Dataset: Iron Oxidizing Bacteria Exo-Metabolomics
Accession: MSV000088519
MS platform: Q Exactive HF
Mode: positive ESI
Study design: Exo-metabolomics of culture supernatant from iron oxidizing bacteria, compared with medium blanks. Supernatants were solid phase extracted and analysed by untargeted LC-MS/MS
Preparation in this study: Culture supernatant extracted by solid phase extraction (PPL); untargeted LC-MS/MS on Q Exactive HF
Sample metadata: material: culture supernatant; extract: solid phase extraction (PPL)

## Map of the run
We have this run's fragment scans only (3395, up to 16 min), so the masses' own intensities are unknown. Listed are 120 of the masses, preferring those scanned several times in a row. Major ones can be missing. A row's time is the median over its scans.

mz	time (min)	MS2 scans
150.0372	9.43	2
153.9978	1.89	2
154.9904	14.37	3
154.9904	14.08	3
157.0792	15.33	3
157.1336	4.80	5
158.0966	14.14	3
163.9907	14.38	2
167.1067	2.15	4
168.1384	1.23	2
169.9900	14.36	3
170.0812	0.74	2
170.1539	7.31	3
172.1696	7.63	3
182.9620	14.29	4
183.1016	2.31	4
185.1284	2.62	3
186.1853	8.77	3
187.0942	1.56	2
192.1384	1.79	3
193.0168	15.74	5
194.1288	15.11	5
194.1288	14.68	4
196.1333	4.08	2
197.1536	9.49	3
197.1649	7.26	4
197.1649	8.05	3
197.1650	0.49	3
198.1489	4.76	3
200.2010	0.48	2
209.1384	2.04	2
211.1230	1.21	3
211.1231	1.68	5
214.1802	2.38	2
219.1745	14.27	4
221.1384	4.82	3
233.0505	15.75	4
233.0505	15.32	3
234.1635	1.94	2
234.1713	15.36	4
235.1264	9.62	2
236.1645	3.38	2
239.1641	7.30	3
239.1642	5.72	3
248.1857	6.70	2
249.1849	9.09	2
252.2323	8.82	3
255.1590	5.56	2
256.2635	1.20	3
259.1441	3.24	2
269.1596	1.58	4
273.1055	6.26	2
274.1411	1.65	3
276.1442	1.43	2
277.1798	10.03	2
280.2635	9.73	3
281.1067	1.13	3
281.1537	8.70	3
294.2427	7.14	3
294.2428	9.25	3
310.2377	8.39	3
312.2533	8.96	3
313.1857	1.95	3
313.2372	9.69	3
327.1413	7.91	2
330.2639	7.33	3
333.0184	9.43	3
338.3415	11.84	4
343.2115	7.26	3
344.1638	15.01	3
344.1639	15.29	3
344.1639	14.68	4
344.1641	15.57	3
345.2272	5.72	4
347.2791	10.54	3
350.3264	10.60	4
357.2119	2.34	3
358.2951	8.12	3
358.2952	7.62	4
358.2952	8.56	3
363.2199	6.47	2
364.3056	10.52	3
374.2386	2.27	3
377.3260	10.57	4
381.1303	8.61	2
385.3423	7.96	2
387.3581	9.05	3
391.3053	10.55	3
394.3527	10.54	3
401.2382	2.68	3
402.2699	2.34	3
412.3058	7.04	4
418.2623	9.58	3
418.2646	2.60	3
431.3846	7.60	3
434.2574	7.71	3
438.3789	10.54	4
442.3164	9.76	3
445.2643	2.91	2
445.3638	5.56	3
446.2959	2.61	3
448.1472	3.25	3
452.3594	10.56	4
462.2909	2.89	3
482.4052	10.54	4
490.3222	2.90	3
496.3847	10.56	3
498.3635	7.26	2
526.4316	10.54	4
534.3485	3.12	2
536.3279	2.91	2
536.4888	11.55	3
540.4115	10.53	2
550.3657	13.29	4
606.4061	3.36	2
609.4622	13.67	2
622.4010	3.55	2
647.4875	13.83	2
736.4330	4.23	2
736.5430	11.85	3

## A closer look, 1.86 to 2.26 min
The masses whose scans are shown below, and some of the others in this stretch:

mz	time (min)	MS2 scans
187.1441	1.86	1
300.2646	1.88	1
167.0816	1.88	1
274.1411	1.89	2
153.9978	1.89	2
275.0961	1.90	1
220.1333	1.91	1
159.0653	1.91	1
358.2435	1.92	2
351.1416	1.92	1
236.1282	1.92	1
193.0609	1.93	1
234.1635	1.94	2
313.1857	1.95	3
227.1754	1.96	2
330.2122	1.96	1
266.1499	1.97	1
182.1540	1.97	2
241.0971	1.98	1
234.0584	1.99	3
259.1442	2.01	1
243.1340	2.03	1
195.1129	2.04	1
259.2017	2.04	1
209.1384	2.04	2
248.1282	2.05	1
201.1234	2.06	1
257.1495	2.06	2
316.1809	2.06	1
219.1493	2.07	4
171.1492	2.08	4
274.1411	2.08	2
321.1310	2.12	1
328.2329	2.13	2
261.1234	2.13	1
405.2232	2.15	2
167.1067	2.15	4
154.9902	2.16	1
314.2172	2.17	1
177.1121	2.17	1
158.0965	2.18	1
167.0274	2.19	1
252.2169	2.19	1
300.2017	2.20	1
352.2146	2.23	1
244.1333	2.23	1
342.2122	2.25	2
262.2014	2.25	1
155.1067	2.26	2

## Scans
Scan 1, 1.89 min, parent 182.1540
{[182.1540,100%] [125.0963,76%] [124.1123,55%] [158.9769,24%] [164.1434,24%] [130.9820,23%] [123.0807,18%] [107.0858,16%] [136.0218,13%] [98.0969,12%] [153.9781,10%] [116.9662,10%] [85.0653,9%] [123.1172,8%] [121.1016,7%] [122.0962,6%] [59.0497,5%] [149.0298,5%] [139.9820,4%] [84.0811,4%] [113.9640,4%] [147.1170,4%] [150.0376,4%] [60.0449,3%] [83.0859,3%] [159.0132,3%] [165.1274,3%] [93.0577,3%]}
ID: Ion C11H20NO+, likely [M+H]+ of C11H19NO; structure open.
Peak assignments:
  182.1540: precursor
  165.1274: C11H17O+ (loss of NH3)
  164.1434: C11H18N+ (loss of H2O)
  147.1170: C11H15+ (loss of H2O + NH3)
  125.0963: C8H13O+ (loss of C3H7N)
  124.1123: C8H14N+ (loss of C3H6O)
  123.1172: C9H15+ (loss of C2H5NO)
  123.0807: C8H11O+ (loss of C3H9N)
  122.0962: C8H12N+ (loss of C3H8O)
  121.1016: C9H13+ (loss of C2H7NO)
  107.0858: C8H11+ (loss of C3H9NO)
  98.0969: C6H12N+ (loss of C5H8O)
  85.0653: C5H9O+ (loss of C6H11N)
  84.0811: C5H10N+ (loss of C6H10O)
  83.0859: C6H11+ (loss of C5H9NO)
  60.0449: C2H6NO+
  59.0497: C3H7O+

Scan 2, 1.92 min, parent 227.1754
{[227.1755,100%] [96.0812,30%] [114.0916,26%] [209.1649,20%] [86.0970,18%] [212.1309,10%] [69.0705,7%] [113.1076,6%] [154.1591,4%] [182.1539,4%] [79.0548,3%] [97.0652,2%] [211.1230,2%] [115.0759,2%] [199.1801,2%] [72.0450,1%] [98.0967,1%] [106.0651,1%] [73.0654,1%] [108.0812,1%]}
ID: Ion formula C12H23N2O2+; adduct and structure open.
Peak assignments:
  227.1755: precursor
  209.1649: C12H21N2O+ (loss of H2O)
  182.1539: C11H20NO+ (loss of CH3NO)
  154.1591: C10H20N+ (loss of C2H3NO2)
  115.0759: C6H11O2+
  114.0916: C6H12NO+
  113.1076: C6H13N2+
  97.0652: C6H9O+
  96.0812: C6H10N+
  86.0970: C5H12N+
  79.0548: C6H7+
  72.0450: C3H6NO+
  69.0705: C5H9+

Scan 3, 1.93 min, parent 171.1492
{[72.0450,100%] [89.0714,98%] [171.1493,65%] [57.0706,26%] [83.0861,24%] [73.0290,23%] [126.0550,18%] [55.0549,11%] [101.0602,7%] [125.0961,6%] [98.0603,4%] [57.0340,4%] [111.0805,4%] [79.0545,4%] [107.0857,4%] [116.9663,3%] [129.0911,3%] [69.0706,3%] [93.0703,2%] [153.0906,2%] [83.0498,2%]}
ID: Ion C9H19N2O+, likely [M+H]+ of C9H18N2O; structure open.
Peak assignments:
  171.1493: precursor
  125.0961: C8H13O+ (loss of CH6N2)
  98.0603: C5H8NO+ (loss of C4H11N)
  89.0714: C3H9N2O+ (loss of C6H10)
  83.0861: C6H11+ (loss of C3H8N2O)
  72.0450: C3H6NO+ (loss of C6H13N)
  57.0706: C4H9+
  55.0549: C4H7+
Structure candidates for C9H18N2O [M+H]+, most likely first:
  0.48 3-Cyclohexyl-1,1-dimethylurea, CN(C)C(=O)NC1CCCCC1
  0.52 something else

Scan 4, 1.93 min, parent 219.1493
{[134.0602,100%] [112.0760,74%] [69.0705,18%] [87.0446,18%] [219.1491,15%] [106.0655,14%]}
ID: Ion C13H19N2O+, likely [M+H]+ of C13H18N2O; structure open.
Peak assignments:
  219.1491: precursor
  134.0602: C8H8NO+ (loss of C5H11N)
  112.0760: C6H10NO+
  106.0655: C7H8N+
  69.0705: C5H9+
Structure candidates for C13H18N2O [M+H]+, most likely first:
  0.17 N-methyl-N-phenylpiperidine-1-carboxamide, CN(C(=O)N1CCCCC1)c1ccccc1
  0.83 something else

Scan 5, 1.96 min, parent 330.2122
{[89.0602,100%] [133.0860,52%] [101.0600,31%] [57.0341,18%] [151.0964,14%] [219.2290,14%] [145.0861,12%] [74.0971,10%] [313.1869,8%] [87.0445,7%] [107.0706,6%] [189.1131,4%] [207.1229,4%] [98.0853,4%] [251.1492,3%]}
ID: Ion C13H32NO8+, likely [M+NH4]+ of C13H28O8; structure open.
Peak assignments:
  313.1869: C13H29O8+ (loss of NH3)
  151.0964: C6H15O4+
  145.0861: C7H13O3+
  133.0860: C6H13O3+
  107.0706: C4H11O3+
  101.0600: C5H9O2+
  89.0602: C4H9O2+
  87.0445: C4H7O2+
  57.0341: C3H5O+
Structure candidates for C13H28O8 [M+NH4]+, most likely first:
  0.16 OCCOCCOCCOCC(O)COCCOCCO (in silico)
  0.04 OCCOCCOCCOCC(CO)OCCOCCO
  0.03 pentaerythritol ethoxylate (3/4 EO/OH), OCCOCC(COCCO)(COCCO)COCCO
  0.77 something else

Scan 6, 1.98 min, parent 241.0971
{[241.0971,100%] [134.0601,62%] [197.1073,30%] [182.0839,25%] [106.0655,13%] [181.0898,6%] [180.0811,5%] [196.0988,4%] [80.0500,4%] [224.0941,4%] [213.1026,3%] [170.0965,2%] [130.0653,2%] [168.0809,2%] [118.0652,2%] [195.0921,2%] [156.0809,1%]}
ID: Ion formula C14H13N2O2+; adduct and structure open.
Peak assignments:
  241.0971: precursor
  213.1026: C13H13N2O+ (loss of CO)
  197.1073: C13H13N2+ (loss of CO2)
  182.0839: C12H10N2+•
  181.0898: C13H11N+•
  180.0811: C13H10N+ (loss of CH3NO2)
  134.0601: C8H8NO+
  106.0655: C7H8N+
  80.0500: C5H6N+

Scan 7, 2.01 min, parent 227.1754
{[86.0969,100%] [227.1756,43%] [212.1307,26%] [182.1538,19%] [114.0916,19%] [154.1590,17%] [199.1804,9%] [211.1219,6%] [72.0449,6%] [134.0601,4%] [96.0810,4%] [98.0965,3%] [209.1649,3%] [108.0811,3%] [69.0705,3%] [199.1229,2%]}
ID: Ion C12H23N2O2+, likely [M+H]+ of C12H22N2O2; structure open.
Peak assignments:
  227.1756: precursor
  199.1804: C11H23N2O+ (loss of CO)
  182.1538: C11H20NO+ (loss of CH3NO)
  154.1590: C10H20N+ (loss of C2H3NO2)
  114.0916: C6H12NO+
  86.0969: C5H12N+
  72.0449: C3H6NO+
Structure candidates for C12H22N2O2 [M+H]+, most likely first:
  0.37 Cyclo(L-leucyl-leucyl), CC(C)CC1NC(=O)C(CC(C)C)NC1=O
  0.10 Cyclo-(Leu-Ile), CCC(C)C1N=C(O)C(CC(C)C)N=C1O
  0.03 3,3,6,6-tetraethylpiperazine-2,5-dione, CCC1(CC)NC(=O)C(CC)(CC)NC1=O
  0.50 something else

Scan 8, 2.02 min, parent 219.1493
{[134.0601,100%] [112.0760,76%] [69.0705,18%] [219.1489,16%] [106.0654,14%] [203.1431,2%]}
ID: Ion C13H19N2O+, likely [M+H]+ of C13H18N2O; structure open.
Peak assignments:
  219.1489: precursor
  134.0601: C8H8NO+ (loss of C5H11N)
  112.0760: C6H10NO+
  106.0654: C7H8N+
  69.0705: C5H9+
Structure candidates for C13H18N2O [M+H]+, most likely first:
  0.17 N-methyl-N-phenylpiperidine-1-carboxamide, CN(C(=O)N1CCCCC1)c1ccccc1
  0.83 something else

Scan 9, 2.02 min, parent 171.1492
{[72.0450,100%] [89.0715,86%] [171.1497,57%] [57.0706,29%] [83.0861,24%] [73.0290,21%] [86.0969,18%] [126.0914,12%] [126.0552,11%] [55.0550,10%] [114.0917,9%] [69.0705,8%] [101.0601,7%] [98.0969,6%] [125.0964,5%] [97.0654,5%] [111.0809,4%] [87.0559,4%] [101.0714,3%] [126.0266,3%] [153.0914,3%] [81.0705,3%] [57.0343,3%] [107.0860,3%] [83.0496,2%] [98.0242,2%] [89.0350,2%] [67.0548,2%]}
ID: Ion C9H19N2O+, likely [M+H]+ of C9H18N2O; structure open.
Peak assignments:
  171.1497: precursor
  126.0914: C7H12NO+ (loss of C2H7N)
  125.0964: C8H13O+ (loss of CH6N2)
  114.0917: C6H12NO+ (loss of C3H7N)
  98.0969: C6H12N+ (loss of C3H7NO)
  97.0654: C6H9O+ (loss of C3H10N2)
  89.0715: C3H9N2O+ (loss of C6H10)
  86.0969: C5H12N+ (loss of C4H7NO)
  83.0861: C6H11+ (loss of C3H8N2O)
  72.0450: C3H6NO+ (loss of C6H13N)
  69.0705: C5H9+
  57.0706: C4H9+
  55.0550: C4H7+
Structure candidates for C9H18N2O [M+H]+, most likely first:
  0.41 3-Cyclohexyl-1,1-dimethylurea, CN(C)C(=O)NC1CCCCC1
  0.59 something else

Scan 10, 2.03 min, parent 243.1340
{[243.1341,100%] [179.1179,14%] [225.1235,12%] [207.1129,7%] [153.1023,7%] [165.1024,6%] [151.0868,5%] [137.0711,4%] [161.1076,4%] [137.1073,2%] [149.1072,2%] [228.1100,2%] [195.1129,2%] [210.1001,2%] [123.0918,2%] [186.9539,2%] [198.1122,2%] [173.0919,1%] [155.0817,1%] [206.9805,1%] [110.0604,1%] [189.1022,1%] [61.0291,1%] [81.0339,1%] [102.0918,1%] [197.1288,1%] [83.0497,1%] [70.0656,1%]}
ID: Ion C11H19N2O4+, likely [M+H]+ of C11H18N2O4; structure open.
Peak assignments:
  243.1341: precursor
  225.1235: C11H17N2O3+ (loss of H2O)
  210.1001: C10H14N2O3+•
  207.1129: C11H15N2O2+ (loss of 2 H2O)
  198.1122: C10H16NO3+ (loss of CH3NO)
  197.1288: C10H17N2O2+ (loss of CH2O2)
  195.1129: C10H15N2O2+ (loss of CH4O2)
  189.1022: C11H13N2O+ (loss of 3 H2O)
  179.1179: C10H15N2O+ (loss of CH2O2 + H2O)
  173.0919: C7H13N2O3+ (loss of C4H6O)
  165.1024: C9H13N2O+ (loss of C2H6O3)
  161.1076: C10H13N2+
  155.0817: C7H11N2O2+ (loss of C4H8O2)
  153.1023: C8H13N2O+ (loss of C3H6O3)
  151.0868: C8H11N2O+ (loss of C3H8O3)
  149.1072: C9H13N2+ (loss of C2H6O4)
  137.1073: C8H13N2+
  137.0711: C7H9N2O+
  123.0918: C7H11N2+
  110.0604: C6H8NO+
  102.0918: C5H12NO+
  83.0497: C5H7O+
  81.0339: C5H5O+
  70.0656: C4H8N+
  61.0291: C2H5O2+

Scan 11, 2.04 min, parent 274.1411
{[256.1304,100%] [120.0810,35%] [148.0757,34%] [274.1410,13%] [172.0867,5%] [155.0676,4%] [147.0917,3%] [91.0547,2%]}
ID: Mass differences fit H2O to 256.1304. By mass alone: 148.0757 C9H10NO+, 120.0810 C8H10N+. No confident formula. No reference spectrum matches.

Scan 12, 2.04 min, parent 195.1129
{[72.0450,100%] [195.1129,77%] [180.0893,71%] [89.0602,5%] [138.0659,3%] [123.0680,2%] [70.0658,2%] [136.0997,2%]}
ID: Ion formula C10H15N2O2+; adduct and structure open.
Peak assignments:
  195.1129: precursor
  180.0893: C9H12N2O2+•
  72.0450: C3H6NO+

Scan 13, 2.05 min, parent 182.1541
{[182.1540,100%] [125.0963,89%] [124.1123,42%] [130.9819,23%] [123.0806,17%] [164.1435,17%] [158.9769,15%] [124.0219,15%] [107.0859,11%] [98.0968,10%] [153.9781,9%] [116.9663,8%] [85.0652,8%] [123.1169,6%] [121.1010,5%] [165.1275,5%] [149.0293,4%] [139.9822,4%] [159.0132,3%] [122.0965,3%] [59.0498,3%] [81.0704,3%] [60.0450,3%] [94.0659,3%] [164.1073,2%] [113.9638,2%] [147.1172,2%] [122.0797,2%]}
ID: Ion formula C11H20NO+; adduct and structure open. Possibly formed in the source.
Peak assignments:
  182.1540: precursor
  165.1275: C11H17O+ (loss of NH3)
  164.1435: C11H18N+ (loss of H2O)
  125.0963: C8H13O+ (loss of C3H7N)
  124.1123: C8H14N+ (loss of C3H6O)
  123.1169: C9H15+ (loss of C2H5NO)
  123.0806: C8H11O+ (loss of C3H9N)
  121.1010: C9H13+ (loss of C2H7NO)
  107.0859: C8H11+ (loss of C3H9NO)
  98.0968: C6H12N+ (loss of C5H8O)
  85.0652: C5H9O+ (loss of C6H11N)

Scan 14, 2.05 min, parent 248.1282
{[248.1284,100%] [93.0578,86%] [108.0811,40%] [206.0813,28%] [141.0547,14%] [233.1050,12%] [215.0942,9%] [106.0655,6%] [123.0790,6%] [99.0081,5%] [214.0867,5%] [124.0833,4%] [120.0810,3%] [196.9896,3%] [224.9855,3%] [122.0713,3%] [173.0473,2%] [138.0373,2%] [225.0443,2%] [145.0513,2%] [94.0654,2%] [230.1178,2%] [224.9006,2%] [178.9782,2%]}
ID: Ion C14H18NO3+, likely [M+H]+ of C14H17NO3; structure open.
Peak assignments:
  248.1284: precursor
  233.1050: C13H15NO3+•
  215.0942: C13H13NO2+•
  214.0867: C13H12NO2+
  206.0813: C11H12NO3+ (loss of C3H6)
  141.0547: C7H9O3+
  120.0810: C8H10N+
  108.0811: C7H10N+
  106.0655: C7H8N+
  99.0081: C4H3O3+
  93.0578: C6H7N+•

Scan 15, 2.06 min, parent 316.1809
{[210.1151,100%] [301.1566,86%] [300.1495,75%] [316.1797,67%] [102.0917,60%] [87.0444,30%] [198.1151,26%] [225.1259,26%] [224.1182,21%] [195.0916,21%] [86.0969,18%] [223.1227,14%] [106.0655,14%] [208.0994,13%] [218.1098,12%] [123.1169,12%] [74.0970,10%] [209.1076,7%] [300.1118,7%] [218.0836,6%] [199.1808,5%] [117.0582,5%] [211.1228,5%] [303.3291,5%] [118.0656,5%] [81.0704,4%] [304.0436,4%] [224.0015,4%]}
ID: By mass alone: 123.1169 C9H15+, 106.0655 C7H8N+, 102.0917 C5H12NO+, 87.0444 C4H7O2+, 86.0969 C5H12N+, 74.0970 C4H12N+. No confident formula. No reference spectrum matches.

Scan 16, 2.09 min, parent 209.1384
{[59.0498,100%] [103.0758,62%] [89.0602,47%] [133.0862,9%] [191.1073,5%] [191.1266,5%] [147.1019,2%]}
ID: Likely COCCOCCOCCOCCO (C9H20O5, [M+H]+).
Peak assignments:
  133.0862: C6H13O3+ (loss of C3H8O2)
  103.0758: C5H11O2+ (*CCOCCOC)
  89.0602: C4H9O2+
  59.0498: C3H7O+
Structure candidates for C9H20O5 [M+H]+, most likely first:
  0.82 COCCOCCOCCOCCO
  0.18 something else

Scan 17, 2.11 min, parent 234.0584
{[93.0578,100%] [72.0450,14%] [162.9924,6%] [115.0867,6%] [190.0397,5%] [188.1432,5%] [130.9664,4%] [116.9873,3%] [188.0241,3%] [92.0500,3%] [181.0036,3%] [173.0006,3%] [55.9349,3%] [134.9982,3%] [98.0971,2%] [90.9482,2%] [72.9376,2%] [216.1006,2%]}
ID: Tentative composition C12H12NO2S+.
Peak assignments:
  93.0578: C6H7N+•
  72.0450: C3H6NO+

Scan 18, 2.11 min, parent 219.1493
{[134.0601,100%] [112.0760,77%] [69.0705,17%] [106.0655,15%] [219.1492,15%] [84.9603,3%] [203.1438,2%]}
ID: Ion C13H19N2O+, likely [M+H]+ of C13H18N2O; structure open.
Peak assignments:
  219.1492: precursor
  134.0601: C8H8NO+ (loss of C5H11N)
  112.0760: C6H10NO+
  106.0655: C7H8N+
  69.0705: C5H9+
Structure candidates for C13H18N2O [M+H]+, most likely first:
  0.17 N-methyl-N-phenylpiperidine-1-carboxamide, CN(C(=O)N1CCCCC1)c1ccccc1
  0.83 something else

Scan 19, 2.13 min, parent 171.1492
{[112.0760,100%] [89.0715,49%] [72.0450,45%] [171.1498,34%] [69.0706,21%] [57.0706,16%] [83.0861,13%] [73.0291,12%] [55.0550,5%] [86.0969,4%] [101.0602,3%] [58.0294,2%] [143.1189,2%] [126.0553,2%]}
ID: Ion C9H19N2O+, likely [M+H]+ of C9H18N2O; structure open.
Peak assignments:
  171.1498: precursor
  112.0760: C6H10NO+ (loss of C3H9N)
  89.0715: C3H9N2O+ (loss of C6H10)
  83.0861: C6H11+ (loss of C3H8N2O)
  72.0450: C3H6NO+ (loss of C6H13N)
  69.0706: C5H9+
  57.0706: C4H9+
  55.0550: C4H7+
Structure candidates for C9H18N2O [M+H]+, most likely first:
  0.40 3-Cyclohexyl-1,1-dimethylurea, CN(C)C(=O)NC1CCCCC1
  0.60 something else

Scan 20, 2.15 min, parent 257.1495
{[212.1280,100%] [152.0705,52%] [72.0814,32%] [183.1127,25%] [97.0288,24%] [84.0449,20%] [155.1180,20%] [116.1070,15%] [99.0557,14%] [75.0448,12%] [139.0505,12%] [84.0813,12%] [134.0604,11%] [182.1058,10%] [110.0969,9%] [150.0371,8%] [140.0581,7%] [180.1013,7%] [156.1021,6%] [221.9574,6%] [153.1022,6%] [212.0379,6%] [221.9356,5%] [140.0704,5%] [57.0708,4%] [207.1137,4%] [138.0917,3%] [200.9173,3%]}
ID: Ion C12H21N2O4+, likely [M+H]+ of C12H20N2O4; structure open.
Peak assignments:
  212.1280: C11H18NO3+ (loss of CH3NO)
  183.1127: C9H15N2O2+ (loss of C3H6O2)
  182.1058: C9H14N2O2+•
  156.1021: C8H14NO2+
  155.1180: C8H15N2O+
  153.1022: C8H13N2O+
  152.0705: C8H10NO2+
  140.0704: C7H10NO2+
  139.0505: C6H7N2O2+
  134.0604: C8H8NO+
  116.1070: C6H14NO+
  110.0969: C7H12N+
  99.0557: C4H7N2O+
  97.0288: C5H5O2+
  84.0813: C5H10N+
  84.0449: C4H6NO+
  75.0448: C3H7O2+
  72.0814: C4H10N+
  57.0708: C4H9+

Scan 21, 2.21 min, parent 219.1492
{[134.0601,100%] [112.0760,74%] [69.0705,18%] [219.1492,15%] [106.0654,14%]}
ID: Ion C13H19N2O+, likely [M+H]+ of C13H18N2O; structure open.
Peak assignments:
  219.1492: precursor
  134.0601: C8H8NO+ (loss of C5H11N)
  112.0760: C6H10NO+
  106.0654: C7H8N+
  69.0705: C5H9+
Structure candidates for C13H18N2O [M+H]+, most likely first:
  0.17 N-methyl-N-phenylpiperidine-1-carboxamide, CN(C(=O)N1CCCCC1)c1ccccc1
  0.83 something else

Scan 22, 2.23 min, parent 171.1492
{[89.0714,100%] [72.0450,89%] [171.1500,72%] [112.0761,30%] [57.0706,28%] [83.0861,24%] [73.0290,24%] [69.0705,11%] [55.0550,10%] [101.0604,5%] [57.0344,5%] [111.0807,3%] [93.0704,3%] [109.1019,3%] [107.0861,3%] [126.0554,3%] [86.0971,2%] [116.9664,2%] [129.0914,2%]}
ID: Ion C9H19N2O+, likely [M+H]+ of C9H18N2O; structure open.
Peak assignments:
  171.1500: precursor
  112.0761: C6H10NO+ (loss of C3H9N)
  89.0714: C3H9N2O+ (loss of C6H10)
  83.0861: C6H11+ (loss of C3H8N2O)
  72.0450: C3H6NO+ (loss of C6H13N)
  69.0705: C5H9+
  57.0706: C4H9+
  57.0344: C3H5O+
  55.0550: C4H7+
Structure candidates for C9H18N2O [M+H]+, most likely first:
  0.42 3-Cyclohexyl-1,1-dimethylurea, CN(C)C(=O)NC1CCCCC1
  0.58 something else

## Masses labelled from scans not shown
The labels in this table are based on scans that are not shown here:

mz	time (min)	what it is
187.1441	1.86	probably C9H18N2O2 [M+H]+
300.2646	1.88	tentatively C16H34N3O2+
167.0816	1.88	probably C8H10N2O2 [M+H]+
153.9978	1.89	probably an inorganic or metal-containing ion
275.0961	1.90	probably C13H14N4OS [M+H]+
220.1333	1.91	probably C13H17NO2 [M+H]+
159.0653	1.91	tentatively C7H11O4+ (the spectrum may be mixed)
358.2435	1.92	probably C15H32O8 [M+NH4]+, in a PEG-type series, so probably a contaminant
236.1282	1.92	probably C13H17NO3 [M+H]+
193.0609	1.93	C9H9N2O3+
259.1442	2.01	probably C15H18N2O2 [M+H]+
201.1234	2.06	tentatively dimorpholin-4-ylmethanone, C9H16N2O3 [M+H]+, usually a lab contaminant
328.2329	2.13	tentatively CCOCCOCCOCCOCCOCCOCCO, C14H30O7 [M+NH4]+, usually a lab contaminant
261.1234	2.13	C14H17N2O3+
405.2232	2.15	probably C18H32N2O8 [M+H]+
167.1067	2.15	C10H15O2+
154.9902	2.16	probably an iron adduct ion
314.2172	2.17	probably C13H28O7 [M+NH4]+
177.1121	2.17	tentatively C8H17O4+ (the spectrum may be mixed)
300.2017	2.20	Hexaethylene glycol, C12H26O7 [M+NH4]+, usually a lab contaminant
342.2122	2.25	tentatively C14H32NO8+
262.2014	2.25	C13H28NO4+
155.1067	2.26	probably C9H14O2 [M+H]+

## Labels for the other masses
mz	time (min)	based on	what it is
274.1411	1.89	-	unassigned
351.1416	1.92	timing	probably [M+K]+ of the molecule that gives 330.2122 (C13H28O8), in a PEG-type series, so probably a contaminant
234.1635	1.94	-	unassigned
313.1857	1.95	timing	probably [M+H]+ of the molecule that gives 330.2122 (C13H28O8), in a PEG-type series, so probably a contaminant
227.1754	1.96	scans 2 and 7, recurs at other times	probably C12H22N2O2 [M+H]+ (perhaps background, or a peak's tail)
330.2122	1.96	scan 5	probably C13H28O8 [M+NH4]+, in a PEG-type series, so probably a contaminant
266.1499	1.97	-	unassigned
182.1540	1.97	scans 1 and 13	probably C11H19NO [M+H]+
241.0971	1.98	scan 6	C14H13N2O2+
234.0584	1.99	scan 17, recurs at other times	tentatively C12H12NO2S+ (perhaps background, or a peak's tail)
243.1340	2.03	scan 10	probably C11H18N2O4 [M+H]+
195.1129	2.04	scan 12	C10H15N2O2+
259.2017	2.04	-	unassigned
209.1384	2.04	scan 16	likely COCCOCCOCCOCCO, C9H20O5 [M+H]+, usually a lab contaminant
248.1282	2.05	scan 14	probably C14H17NO3 [M+H]+
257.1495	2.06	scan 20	probably C12H20N2O4 [M+H]+
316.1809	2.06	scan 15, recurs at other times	unassigned (perhaps background, or a peak's tail)
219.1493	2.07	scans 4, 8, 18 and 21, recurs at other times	probably C13H18N2O [M+H]+ (perhaps background, or a peak's tail)
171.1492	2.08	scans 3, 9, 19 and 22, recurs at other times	probably C9H18N2O [M+H]+ (perhaps background, or a peak's tail)
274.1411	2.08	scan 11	unassigned
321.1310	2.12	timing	probably [M+K]+ of the molecule that gives 300.2017 (Hexaethylene glycol), usually a lab contaminant
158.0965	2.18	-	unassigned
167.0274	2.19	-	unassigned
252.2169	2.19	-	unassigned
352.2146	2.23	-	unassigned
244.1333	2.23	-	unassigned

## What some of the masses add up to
- At 1.96 min, 3 masses probably come from one molecule, C13H28O8, in a PEG-type series, so probably a contaminant: 330.2122 [M+NH4]+, 313.1857 [M+H]+ and 351.1416 [M+K]+.
- At 2.20 min, 2 masses probably come from one molecule, Hexaethylene glycol (C12H26O7), usually a lab contaminant: 300.2017 [M+NH4]+ and 321.1310 [M+K]+.